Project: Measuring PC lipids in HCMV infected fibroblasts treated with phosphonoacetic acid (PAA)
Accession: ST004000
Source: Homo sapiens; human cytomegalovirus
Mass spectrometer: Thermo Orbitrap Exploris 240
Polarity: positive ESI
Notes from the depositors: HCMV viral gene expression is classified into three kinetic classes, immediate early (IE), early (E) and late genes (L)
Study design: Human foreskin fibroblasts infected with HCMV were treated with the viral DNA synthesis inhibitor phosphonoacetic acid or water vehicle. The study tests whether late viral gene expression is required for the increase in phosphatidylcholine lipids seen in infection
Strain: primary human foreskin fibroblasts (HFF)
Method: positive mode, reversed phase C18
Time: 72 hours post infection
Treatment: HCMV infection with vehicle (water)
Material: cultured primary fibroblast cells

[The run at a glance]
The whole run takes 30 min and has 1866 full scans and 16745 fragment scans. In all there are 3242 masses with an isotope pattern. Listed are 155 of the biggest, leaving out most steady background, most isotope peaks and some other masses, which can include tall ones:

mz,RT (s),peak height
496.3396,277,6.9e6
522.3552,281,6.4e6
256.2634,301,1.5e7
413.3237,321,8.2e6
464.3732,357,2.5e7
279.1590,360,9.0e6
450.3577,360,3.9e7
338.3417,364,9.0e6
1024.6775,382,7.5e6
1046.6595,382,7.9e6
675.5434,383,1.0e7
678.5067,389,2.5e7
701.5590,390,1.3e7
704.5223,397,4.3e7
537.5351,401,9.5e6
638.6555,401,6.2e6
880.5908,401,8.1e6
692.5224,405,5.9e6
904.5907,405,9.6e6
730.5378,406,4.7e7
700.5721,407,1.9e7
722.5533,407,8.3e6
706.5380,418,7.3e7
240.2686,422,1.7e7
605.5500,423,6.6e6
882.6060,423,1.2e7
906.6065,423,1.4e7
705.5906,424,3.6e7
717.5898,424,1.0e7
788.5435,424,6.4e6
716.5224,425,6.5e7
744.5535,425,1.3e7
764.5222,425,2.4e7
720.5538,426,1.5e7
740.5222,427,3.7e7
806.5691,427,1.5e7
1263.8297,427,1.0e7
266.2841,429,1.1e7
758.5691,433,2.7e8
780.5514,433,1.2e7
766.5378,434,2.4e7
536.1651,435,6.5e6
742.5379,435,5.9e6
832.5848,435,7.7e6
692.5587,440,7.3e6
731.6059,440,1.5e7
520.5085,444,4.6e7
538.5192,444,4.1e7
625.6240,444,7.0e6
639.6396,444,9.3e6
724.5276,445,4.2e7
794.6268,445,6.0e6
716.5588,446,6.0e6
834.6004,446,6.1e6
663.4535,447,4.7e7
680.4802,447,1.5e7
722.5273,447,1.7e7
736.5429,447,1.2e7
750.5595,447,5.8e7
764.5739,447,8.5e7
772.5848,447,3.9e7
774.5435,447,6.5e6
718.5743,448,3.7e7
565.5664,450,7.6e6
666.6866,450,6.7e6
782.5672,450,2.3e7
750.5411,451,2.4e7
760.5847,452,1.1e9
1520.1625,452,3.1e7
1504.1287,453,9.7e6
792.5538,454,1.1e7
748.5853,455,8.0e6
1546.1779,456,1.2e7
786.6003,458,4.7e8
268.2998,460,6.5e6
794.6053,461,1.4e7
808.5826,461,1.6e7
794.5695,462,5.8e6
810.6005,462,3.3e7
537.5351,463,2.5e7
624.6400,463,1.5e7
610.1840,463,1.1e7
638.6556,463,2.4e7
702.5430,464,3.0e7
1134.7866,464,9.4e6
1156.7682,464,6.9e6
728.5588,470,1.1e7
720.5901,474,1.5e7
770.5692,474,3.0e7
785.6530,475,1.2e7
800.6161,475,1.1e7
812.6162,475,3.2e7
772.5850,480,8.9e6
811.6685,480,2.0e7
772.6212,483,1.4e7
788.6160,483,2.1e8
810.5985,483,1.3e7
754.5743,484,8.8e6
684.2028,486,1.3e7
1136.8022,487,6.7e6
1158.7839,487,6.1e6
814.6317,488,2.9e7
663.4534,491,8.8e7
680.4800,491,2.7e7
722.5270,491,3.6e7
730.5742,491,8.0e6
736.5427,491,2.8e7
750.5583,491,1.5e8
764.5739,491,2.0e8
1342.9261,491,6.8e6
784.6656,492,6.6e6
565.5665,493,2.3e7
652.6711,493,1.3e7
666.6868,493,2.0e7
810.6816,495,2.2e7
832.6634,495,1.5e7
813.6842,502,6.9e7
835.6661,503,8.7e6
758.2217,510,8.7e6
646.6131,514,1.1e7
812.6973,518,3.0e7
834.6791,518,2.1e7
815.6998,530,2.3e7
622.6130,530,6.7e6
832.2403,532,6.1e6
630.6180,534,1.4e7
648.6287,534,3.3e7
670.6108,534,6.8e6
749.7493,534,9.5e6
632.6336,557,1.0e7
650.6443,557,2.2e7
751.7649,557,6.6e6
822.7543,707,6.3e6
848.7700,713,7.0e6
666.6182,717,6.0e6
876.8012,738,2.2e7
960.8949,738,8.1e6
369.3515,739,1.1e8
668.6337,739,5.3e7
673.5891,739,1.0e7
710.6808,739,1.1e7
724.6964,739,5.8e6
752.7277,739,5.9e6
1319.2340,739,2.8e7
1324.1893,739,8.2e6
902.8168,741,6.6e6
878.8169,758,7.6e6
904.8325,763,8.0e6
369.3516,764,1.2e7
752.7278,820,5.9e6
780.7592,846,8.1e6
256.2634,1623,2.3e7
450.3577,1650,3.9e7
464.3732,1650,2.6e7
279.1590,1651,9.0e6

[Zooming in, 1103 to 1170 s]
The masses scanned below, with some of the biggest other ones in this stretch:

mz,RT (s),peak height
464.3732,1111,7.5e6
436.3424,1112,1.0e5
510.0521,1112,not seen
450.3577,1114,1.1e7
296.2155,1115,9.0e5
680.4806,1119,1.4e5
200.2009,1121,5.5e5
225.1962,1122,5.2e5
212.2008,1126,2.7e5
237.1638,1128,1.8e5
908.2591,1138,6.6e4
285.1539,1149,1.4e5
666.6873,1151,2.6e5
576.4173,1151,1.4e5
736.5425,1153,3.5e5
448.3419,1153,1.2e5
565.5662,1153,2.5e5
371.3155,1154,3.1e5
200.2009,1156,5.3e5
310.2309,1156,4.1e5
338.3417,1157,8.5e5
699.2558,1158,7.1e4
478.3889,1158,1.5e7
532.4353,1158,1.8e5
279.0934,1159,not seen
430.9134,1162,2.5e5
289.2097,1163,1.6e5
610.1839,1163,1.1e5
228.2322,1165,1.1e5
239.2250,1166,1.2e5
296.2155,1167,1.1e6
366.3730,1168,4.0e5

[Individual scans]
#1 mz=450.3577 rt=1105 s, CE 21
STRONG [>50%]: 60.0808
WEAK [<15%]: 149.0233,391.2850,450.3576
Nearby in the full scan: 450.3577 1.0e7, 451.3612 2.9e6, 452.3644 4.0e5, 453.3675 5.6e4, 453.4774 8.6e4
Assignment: Ion formula C27H48NO4+; adduct and structure open.
Fragment ions: 450.3576 = C27H48NO4+ precursor; 391.2850 = C24H39O4+ (C3H9N lost); 149.0233 = C8H5O3+; 60.0808 = C3H10N+

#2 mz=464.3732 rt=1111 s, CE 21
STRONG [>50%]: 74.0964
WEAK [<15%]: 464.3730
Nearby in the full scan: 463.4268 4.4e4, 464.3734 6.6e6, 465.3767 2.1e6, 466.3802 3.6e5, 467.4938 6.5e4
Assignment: Best ion formula, uncertain: C28H50NO4+.
Fragment ions: 464.3730 = C28H50NO4+ precursor; 74.0964 = C4H12N+

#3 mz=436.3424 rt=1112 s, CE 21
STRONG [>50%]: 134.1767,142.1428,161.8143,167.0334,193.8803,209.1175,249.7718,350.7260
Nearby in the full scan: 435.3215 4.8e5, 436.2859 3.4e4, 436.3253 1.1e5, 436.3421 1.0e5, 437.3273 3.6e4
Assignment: Best ion formula, uncertain: C26H46NO4+. Much of the strong signal is not assigned to this ion. The spectrum may be mixed.

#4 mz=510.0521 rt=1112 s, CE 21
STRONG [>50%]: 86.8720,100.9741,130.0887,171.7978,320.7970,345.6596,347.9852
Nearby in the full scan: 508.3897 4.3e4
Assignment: Likely inorganic or metal-containing ion.

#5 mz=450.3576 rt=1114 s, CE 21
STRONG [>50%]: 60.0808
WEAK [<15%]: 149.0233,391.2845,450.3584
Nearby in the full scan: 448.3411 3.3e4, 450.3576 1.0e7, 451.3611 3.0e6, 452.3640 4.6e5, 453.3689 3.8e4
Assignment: Ion formula C27H48NO4+; adduct and structure open.
Fragment ions: 450.3584 = C27H48NO4+ precursor; 391.2845 = C24H39O4+ (C3H9N lost); 149.0233 = C8H5O3+; 60.0808 = C3H10N+

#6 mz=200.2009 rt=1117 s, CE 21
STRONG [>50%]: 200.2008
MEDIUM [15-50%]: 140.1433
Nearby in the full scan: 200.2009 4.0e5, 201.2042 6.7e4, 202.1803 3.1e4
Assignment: Ion formula C12H26NO+; adduct and structure open.
Fragment ions: 200.2008 = C12H26NO+ precursor; 140.1433 = C9H18N+ (C3H8O lost)

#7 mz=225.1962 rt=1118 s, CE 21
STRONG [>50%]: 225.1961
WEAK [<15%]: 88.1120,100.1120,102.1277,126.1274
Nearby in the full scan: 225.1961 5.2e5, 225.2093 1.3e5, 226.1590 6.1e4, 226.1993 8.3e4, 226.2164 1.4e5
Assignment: [M+H]+ of C13H24N2O: Dicyclohexylurea, O=C(NC1CCCCC1)NC1CCCCC1.
Candidates for C13H24N2O [M+H]+, with the chance of each: Dicyclohexylurea, O=C(NC1CCCCC1)NC1CCCCC1: 0.92; not listed: 0.08
Fragment ions: 225.1961 = C13H25N2O+ precursor; 126.1274 = C8H16N+ (C5H9NO lost); 102.1277 = C6H16N+ (C7H9NO lost); 100.1120 = C6H14N+ (piece *NC1CCCCC1); 88.1120 = C5H14N+ (C8H11NO lost)

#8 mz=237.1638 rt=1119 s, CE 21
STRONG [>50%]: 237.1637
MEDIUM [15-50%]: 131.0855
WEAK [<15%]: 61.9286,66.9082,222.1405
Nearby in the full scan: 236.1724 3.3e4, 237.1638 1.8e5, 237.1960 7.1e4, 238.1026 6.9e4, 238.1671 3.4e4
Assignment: Ion formula C18H21+; adduct and structure open.
Candidates for C18H20 [M+H]+, with the chance of each: 1,1,3-trimethyl-3-phenyl-2H-indene, CC1(C)CC(C)(c2ccccc2)c2ccccc21: 0.07; 2-[(E)-2-(2,5-dimethylphenyl)ethenyl]-1,4-dimethylbenzene, Cc1ccc(C)c(C=Cc2cc(C)ccc2C)c1: 0.05; 4-[1-(3,4-dimethylphenyl)ethenyl]-1,2-dimethylbenzene, C=C(c1ccc(C)c(C)c1)c1ccc(C)c(C)c1: 0.04; not listed: 0.84
Fragment ions: 237.1637 = C18H21+ precursor; 131.0855 = C10H11+ (C8H10 lost)

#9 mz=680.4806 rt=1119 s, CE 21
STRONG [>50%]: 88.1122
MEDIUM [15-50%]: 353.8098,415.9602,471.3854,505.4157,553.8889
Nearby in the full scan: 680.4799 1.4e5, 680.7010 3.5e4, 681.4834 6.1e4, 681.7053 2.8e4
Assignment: Ion formula C42H67NO4P+; adduct and structure open. Another ion of the same compound would help confirm this.
Fragment ions: 471.3854 = C34H49N+•

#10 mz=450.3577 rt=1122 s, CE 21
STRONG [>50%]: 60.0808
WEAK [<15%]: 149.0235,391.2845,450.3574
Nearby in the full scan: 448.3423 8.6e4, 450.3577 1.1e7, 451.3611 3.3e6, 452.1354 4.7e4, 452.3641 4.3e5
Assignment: Ion formula C27H48NO4+; adduct and structure open.
Fragment ions: 450.3574 = C27H48NO4+ precursor; 391.2845 = C24H39O4+ (C3H9N lost); 149.0235 = C8H5O3+; 60.0808 = C3H10N+

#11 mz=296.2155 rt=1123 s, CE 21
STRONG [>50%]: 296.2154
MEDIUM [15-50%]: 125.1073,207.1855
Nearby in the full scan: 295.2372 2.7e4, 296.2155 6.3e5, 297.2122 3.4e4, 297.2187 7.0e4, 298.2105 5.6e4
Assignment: Level 4: C16H29N3S | [M+H]+.
Fragment ions: 296.2154 = C16H30N3S+ precursor; 207.1855 = C13H23N2+ (C3H7NS lost); 125.1073 = C7H13N2+ (C9H17NS lost)

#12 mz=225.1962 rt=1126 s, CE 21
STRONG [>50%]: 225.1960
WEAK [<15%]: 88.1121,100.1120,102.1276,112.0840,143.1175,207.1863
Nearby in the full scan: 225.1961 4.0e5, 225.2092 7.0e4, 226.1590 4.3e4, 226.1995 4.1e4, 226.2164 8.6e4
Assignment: [M+H]+ of C13H24N2O: Dicyclohexylurea, O=C(NC1CCCCC1)NC1CCCCC1. Class: Organic carbonic acids and derivatives.
Candidates for C13H24N2O [M+H]+, with the chance of each: Dicyclohexylurea, O=C(NC1CCCCC1)NC1CCCCC1: 0.92; not listed: 0.08
Fragment ions: 225.1960 = C13H25N2O+ precursor; 207.1863 = C13H23N2+ (H2O lost); 143.1175 = C7H15N2O+ (piece *NC(=O)NC1CCCCC1); 102.1276 = C6H16N+ (C7H9NO lost); 100.1120 = C6H14N+ (piece *NC1CCCCC1); 88.1121 = C5H14N+ (C8H11NO lost)

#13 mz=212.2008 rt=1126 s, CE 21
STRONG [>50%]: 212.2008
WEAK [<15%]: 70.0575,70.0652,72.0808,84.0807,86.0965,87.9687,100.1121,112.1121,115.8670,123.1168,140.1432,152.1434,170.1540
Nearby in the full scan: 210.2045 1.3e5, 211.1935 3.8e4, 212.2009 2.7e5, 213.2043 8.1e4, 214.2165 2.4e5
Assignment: Ion formula C13H26NO+; adduct and structure open.
Fragment ions: 212.2008 = C13H26NO+ precursor; 170.1540 = C10H20NO+ (C3H6 lost); 152.1434 = C10H18N+ (C3H8O lost); 140.1432 = C9H18N+ (C4H8O lost); 123.1168 = C9H15+ (C4H11NO lost); 112.1121 = C7H14N+ (C6H12O lost); 100.1121 = C6H14N+ (C7H12O lost); 86.0965 = C5H12N+ (C8H14O lost); 84.0807 = C5H10N+ (C8H16O lost); 72.0808 = C4H10N+ (C9H16O lost); 70.0652 = C4H8N+ (C9H18O lost)

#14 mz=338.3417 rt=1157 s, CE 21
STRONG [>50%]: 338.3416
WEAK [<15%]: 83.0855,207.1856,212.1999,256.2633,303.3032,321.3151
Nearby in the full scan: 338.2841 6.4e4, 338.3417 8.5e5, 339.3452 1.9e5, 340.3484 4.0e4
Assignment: Ion C22H44NO+, likely [M+H]+ of C22H43NO; structure open.
Candidates for C22H43NO [M+H]+, with the chance of each: N-cyclohexylhexadecanamide, CCCCCCCCCCCCCCCC(=O)NC1CCCCC1: 0.11; not listed: 0.89
Fragment ions: 338.3416 = C22H44NO+ precursor; 321.3151 = C22H41O+ (NH3 lost); 256.2633 = C16H34NO+ (C6H10 lost); 212.1999 = C13H26NO+ (C9H18 lost); 83.0855 = C6H11+

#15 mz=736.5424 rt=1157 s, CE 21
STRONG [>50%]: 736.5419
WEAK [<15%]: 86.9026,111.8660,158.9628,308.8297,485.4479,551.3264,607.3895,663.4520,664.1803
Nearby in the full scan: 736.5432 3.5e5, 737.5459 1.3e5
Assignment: Best ion formula, uncertain: C51H71NNaO+. This scan alone may not settle the call.

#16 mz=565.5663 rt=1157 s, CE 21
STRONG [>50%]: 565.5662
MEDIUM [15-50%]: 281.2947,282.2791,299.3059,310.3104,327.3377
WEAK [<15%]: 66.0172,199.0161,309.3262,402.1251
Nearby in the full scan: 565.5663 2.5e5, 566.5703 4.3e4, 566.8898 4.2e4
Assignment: Likely N-[2-(hexadecanoylamino)ethyl]octadecanamide, CCCCCCCCCCCCCCCCCC(=O)NCCNC(=O)CCCCCCCCCCCCCCC or a close isomer (C36H72N2O2, [M+H]+).
Fragment ions: 565.5662 = C36H73N2O2+ precursor; 327.3377 = C20H43N2O+; 310.3104 = C20H40NO+; 309.3262 = C20H41N2+; 299.3059 = C18H39N2O+; 282.2791 = C18H36NO+; 281.2947 = C18H37N2+

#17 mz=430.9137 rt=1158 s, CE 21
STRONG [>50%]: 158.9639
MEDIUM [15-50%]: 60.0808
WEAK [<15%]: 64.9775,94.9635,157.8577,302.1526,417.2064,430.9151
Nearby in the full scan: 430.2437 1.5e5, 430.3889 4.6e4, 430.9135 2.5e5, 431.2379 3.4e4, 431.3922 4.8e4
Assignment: Likely salt cluster ion. This scan alone may not settle the call. The spectrum may be mixed.

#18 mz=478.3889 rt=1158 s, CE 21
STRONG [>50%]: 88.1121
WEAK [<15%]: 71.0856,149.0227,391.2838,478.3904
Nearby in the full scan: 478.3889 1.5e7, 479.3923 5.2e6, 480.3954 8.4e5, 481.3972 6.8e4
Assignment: Best ion formula, uncertain: C29H52NO4+.
Fragment ions: 478.3904 = C29H52NO4+ precursor; 88.1121 = C5H14N+; 71.0856 = C5H11+

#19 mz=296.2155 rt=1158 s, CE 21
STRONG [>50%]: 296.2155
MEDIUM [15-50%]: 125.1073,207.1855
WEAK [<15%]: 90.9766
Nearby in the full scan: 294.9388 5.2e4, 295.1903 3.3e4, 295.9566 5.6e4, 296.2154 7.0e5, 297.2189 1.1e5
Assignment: Candidate ion formulas, none certain: C16H30N3S+ 0.79. Top candidate: [M+H]+ of C16H29N3S. Under C16H30N3S+: fragments: 207.1855 C13H23N2+, 125.1073 C7H13N2+.

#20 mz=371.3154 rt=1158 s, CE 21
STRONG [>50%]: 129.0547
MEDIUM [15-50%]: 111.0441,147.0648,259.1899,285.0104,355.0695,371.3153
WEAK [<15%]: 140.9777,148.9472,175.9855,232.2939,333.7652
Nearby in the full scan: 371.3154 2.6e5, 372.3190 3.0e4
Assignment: [M+H]+ of C22H42O4, probably Di(2-ethylhexyl) adipate, CCCCC(CC)COC(=O)CCCCC(=O)OCC(CC)CCCC. Class: Fatty Acyls. This scan alone may not settle the call.
Candidates for C22H42O4 [M+H]+, with the chance of each: Di(2-ethylhexyl) adipate, CCCCC(CC)COC(=O)CCCCC(=O)OCC(CC)CCCC: 0.84; Dioctyl adipate, CCCCCCCCOC(=O)CCCCC(=O)OCCCCCCCC: 0.03; not listed: 0.13
Fragment ions: 371.3153 = C22H43O4+ precursor; 259.1899 = C14H27O4+ (piece *OC(=O)CCCCC(=O)OCC(CC)CCCC); 147.0648 = C6H11O4+; 129.0547 = C6H9O3+; 111.0441 = C6H7O2+

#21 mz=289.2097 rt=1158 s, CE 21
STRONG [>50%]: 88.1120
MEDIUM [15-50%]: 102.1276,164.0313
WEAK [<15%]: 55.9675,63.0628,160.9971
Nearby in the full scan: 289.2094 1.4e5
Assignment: No annotation.

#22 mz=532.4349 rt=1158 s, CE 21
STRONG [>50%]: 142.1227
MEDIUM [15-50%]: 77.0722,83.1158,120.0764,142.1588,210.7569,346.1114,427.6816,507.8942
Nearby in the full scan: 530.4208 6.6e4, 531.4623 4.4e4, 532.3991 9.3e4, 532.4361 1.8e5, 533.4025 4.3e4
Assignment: Candidate ion formulas, none certain: C33H58NO4+ 0.08.

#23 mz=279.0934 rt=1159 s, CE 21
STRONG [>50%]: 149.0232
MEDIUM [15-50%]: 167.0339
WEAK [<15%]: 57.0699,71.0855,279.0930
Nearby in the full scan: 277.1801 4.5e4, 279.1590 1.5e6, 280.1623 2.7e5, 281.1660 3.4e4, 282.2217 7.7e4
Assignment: No annotation.

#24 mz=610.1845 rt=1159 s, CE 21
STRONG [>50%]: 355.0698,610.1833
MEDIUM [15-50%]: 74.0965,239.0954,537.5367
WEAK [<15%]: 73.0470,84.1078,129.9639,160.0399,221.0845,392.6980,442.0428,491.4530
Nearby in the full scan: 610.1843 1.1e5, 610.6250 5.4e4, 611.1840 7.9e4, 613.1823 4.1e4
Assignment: Likely siloxane background ion. This scan alone may not settle the call.

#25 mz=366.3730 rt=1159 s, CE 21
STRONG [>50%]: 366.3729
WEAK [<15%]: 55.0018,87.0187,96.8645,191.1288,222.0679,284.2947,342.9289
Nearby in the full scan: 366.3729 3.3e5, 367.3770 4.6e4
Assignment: Best ion formula, uncertain: C24H48NO+.
Candidates for C24H47NO [M+H]+, with the chance of each: N-cyclohexyloctadecanamide, CCCCCCCCCCCCCCCCCC(=O)NC1CCCCC1: 0.12; not listed: 0.88
Fragment ions: 366.3729 = C24H48NO+ precursor; 284.2947 = C18H38NO+ (C6H10 lost)

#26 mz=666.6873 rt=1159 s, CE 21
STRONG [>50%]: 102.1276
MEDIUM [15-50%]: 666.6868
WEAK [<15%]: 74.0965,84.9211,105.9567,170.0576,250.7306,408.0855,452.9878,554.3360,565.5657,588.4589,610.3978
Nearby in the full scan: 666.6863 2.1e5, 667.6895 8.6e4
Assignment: Candidate ion formulas, none certain: C42H88N3O2+ 0.20.

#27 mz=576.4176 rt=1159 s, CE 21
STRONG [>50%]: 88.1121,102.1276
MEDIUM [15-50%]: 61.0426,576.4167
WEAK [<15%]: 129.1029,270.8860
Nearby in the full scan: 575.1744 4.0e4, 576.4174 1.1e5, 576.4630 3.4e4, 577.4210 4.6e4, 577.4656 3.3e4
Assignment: Candidate ion formulas, none certain: C34H59NO4P+ 0.16.

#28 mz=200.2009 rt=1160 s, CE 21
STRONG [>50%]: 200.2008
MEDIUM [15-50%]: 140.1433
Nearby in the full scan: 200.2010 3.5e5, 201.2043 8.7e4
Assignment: Ion C12H26NO+, likely [M+H]+ of C12H25NO; structure open.
Fragment ions: 200.2008 = C12H26NO+ precursor; 140.1433 = C9H18N+ (C3H8O lost)

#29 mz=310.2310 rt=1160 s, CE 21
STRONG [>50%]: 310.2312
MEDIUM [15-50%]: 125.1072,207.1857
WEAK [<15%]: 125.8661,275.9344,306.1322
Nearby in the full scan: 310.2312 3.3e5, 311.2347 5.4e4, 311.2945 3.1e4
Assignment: Tentatively N,N'-dicyclohexylthiomorpholine-4-carboximidamide, C1CCC(N=C(NC2CCCCC2)N2CCSCC2)CC1 (C17H31N3S, [M+H]+). This scan alone may not settle the call.
Candidates for C17H31N3S [M+H]+, with the chance of each: N,N'-dicyclohexylthiomorpholine-4-carboximidamide, C1CCC(N=C(NC2CCCCC2)N2CCSCC2)CC1: 0.52; not listed: 0.48
Fragment ions: 310.2312 = C17H32N3S+ precursor; 207.1857 = C13H23N2+ (C4H9NS lost); 125.1072 = C7H13N2+ (C10H19NS lost)

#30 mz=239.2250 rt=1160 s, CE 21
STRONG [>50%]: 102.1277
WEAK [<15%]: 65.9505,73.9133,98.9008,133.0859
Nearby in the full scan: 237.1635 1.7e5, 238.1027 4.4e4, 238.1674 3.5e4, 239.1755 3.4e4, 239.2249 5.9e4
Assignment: Not annotated.

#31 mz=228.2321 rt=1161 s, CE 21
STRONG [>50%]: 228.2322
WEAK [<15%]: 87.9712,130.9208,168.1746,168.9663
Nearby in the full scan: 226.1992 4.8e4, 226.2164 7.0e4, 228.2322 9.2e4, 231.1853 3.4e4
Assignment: Best ion formula, uncertain: C14H30NO+.
Fragment ions: 228.2322 = C14H30NO+ precursor; 168.1746 = C11H22N+ (C3H8O lost)

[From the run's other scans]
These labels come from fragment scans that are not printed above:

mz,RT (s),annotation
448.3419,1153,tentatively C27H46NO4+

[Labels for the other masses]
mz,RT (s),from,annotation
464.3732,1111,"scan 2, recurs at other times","tentatively C28H50NO4+ (perhaps background, or a peak's tail)"
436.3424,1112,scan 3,tentatively C26H46NO4+ (the spectrum may be mixed)
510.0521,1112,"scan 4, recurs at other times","probably an inorganic or metal-containing ion (not in the survey scan, so doubtful) (perhaps background, or a peak's tail)"
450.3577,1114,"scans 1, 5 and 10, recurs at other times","C27H48NO4+ (perhaps background, or a peak's tail)"
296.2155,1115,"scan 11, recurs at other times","probably C16H29N3S [M+H]+ (perhaps background, or a peak's tail)"
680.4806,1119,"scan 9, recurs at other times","probably C42H67NO4P+ (perhaps background, or a peak's tail)"
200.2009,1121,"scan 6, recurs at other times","C12H26NO+ (perhaps background, or a peak's tail)"
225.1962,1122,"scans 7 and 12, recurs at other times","Dicyclohexylurea, C13H24N2O [M+H]+, usually a lab contaminant (perhaps background, or a peak's tail)"
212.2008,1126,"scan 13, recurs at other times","C13H26NO+ (perhaps background, or a peak's tail)"
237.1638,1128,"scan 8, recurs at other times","C18H21+ (perhaps background, or a peak's tail)"
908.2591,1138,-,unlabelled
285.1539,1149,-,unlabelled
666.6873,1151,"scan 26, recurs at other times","unlabelled (perhaps background, or a peak's tail)"
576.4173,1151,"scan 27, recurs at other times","unlabelled (perhaps background, or a peak's tail)"
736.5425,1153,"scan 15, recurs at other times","tentatively C51H71NNaO+ (perhaps background, or a peak's tail)"
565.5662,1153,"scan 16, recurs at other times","likely N-[2-(hexadecanoylamino)ethyl]octadecanamide or an isomer, C36H72N2O2 [M+H]+, usually a lab contaminant (perhaps background, or a peak's tail)"
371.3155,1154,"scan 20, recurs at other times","likely Di(2-ethylhexyl) adipate, C22H42O4 [M+H]+, usually a lab contaminant (perhaps background, or a peak's tail)"
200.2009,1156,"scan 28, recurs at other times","probably C12H25NO [M+H]+ (perhaps background, or a peak's tail)"
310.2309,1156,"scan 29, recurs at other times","tentatively N,N'-dicyclohexylthiomorpholine-4-carboximidamide, C17H31N3S [M+H]+ (perhaps background, or a peak's tail)"
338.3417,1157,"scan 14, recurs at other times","probably C22H43NO [M+H]+ (perhaps background, or a peak's tail)"
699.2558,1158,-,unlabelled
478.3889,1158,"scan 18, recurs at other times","tentatively C29H52NO4+ (perhaps background, or a peak's tail)"
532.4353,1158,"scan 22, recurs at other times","unlabelled (perhaps background, or a peak's tail)"
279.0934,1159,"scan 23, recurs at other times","unlabelled (perhaps background, or a peak's tail)"
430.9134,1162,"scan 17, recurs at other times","probably a salt cluster ion (perhaps background, or a peak's tail)"
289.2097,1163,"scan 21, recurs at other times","unlabelled (perhaps background, or a peak's tail)"
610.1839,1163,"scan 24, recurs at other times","probably a siloxane background ion (perhaps background, or a peak's tail)"
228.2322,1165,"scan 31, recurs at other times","tentatively C14H30NO+ (perhaps background, or a peak's tail)"
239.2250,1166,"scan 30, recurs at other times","unlabelled (perhaps background, or a peak's tail)"
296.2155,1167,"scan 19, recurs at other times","unlabelled (perhaps background, or a peak's tail)"
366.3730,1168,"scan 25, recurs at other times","tentatively C24H48NO+ (perhaps background, or a peak's tail)"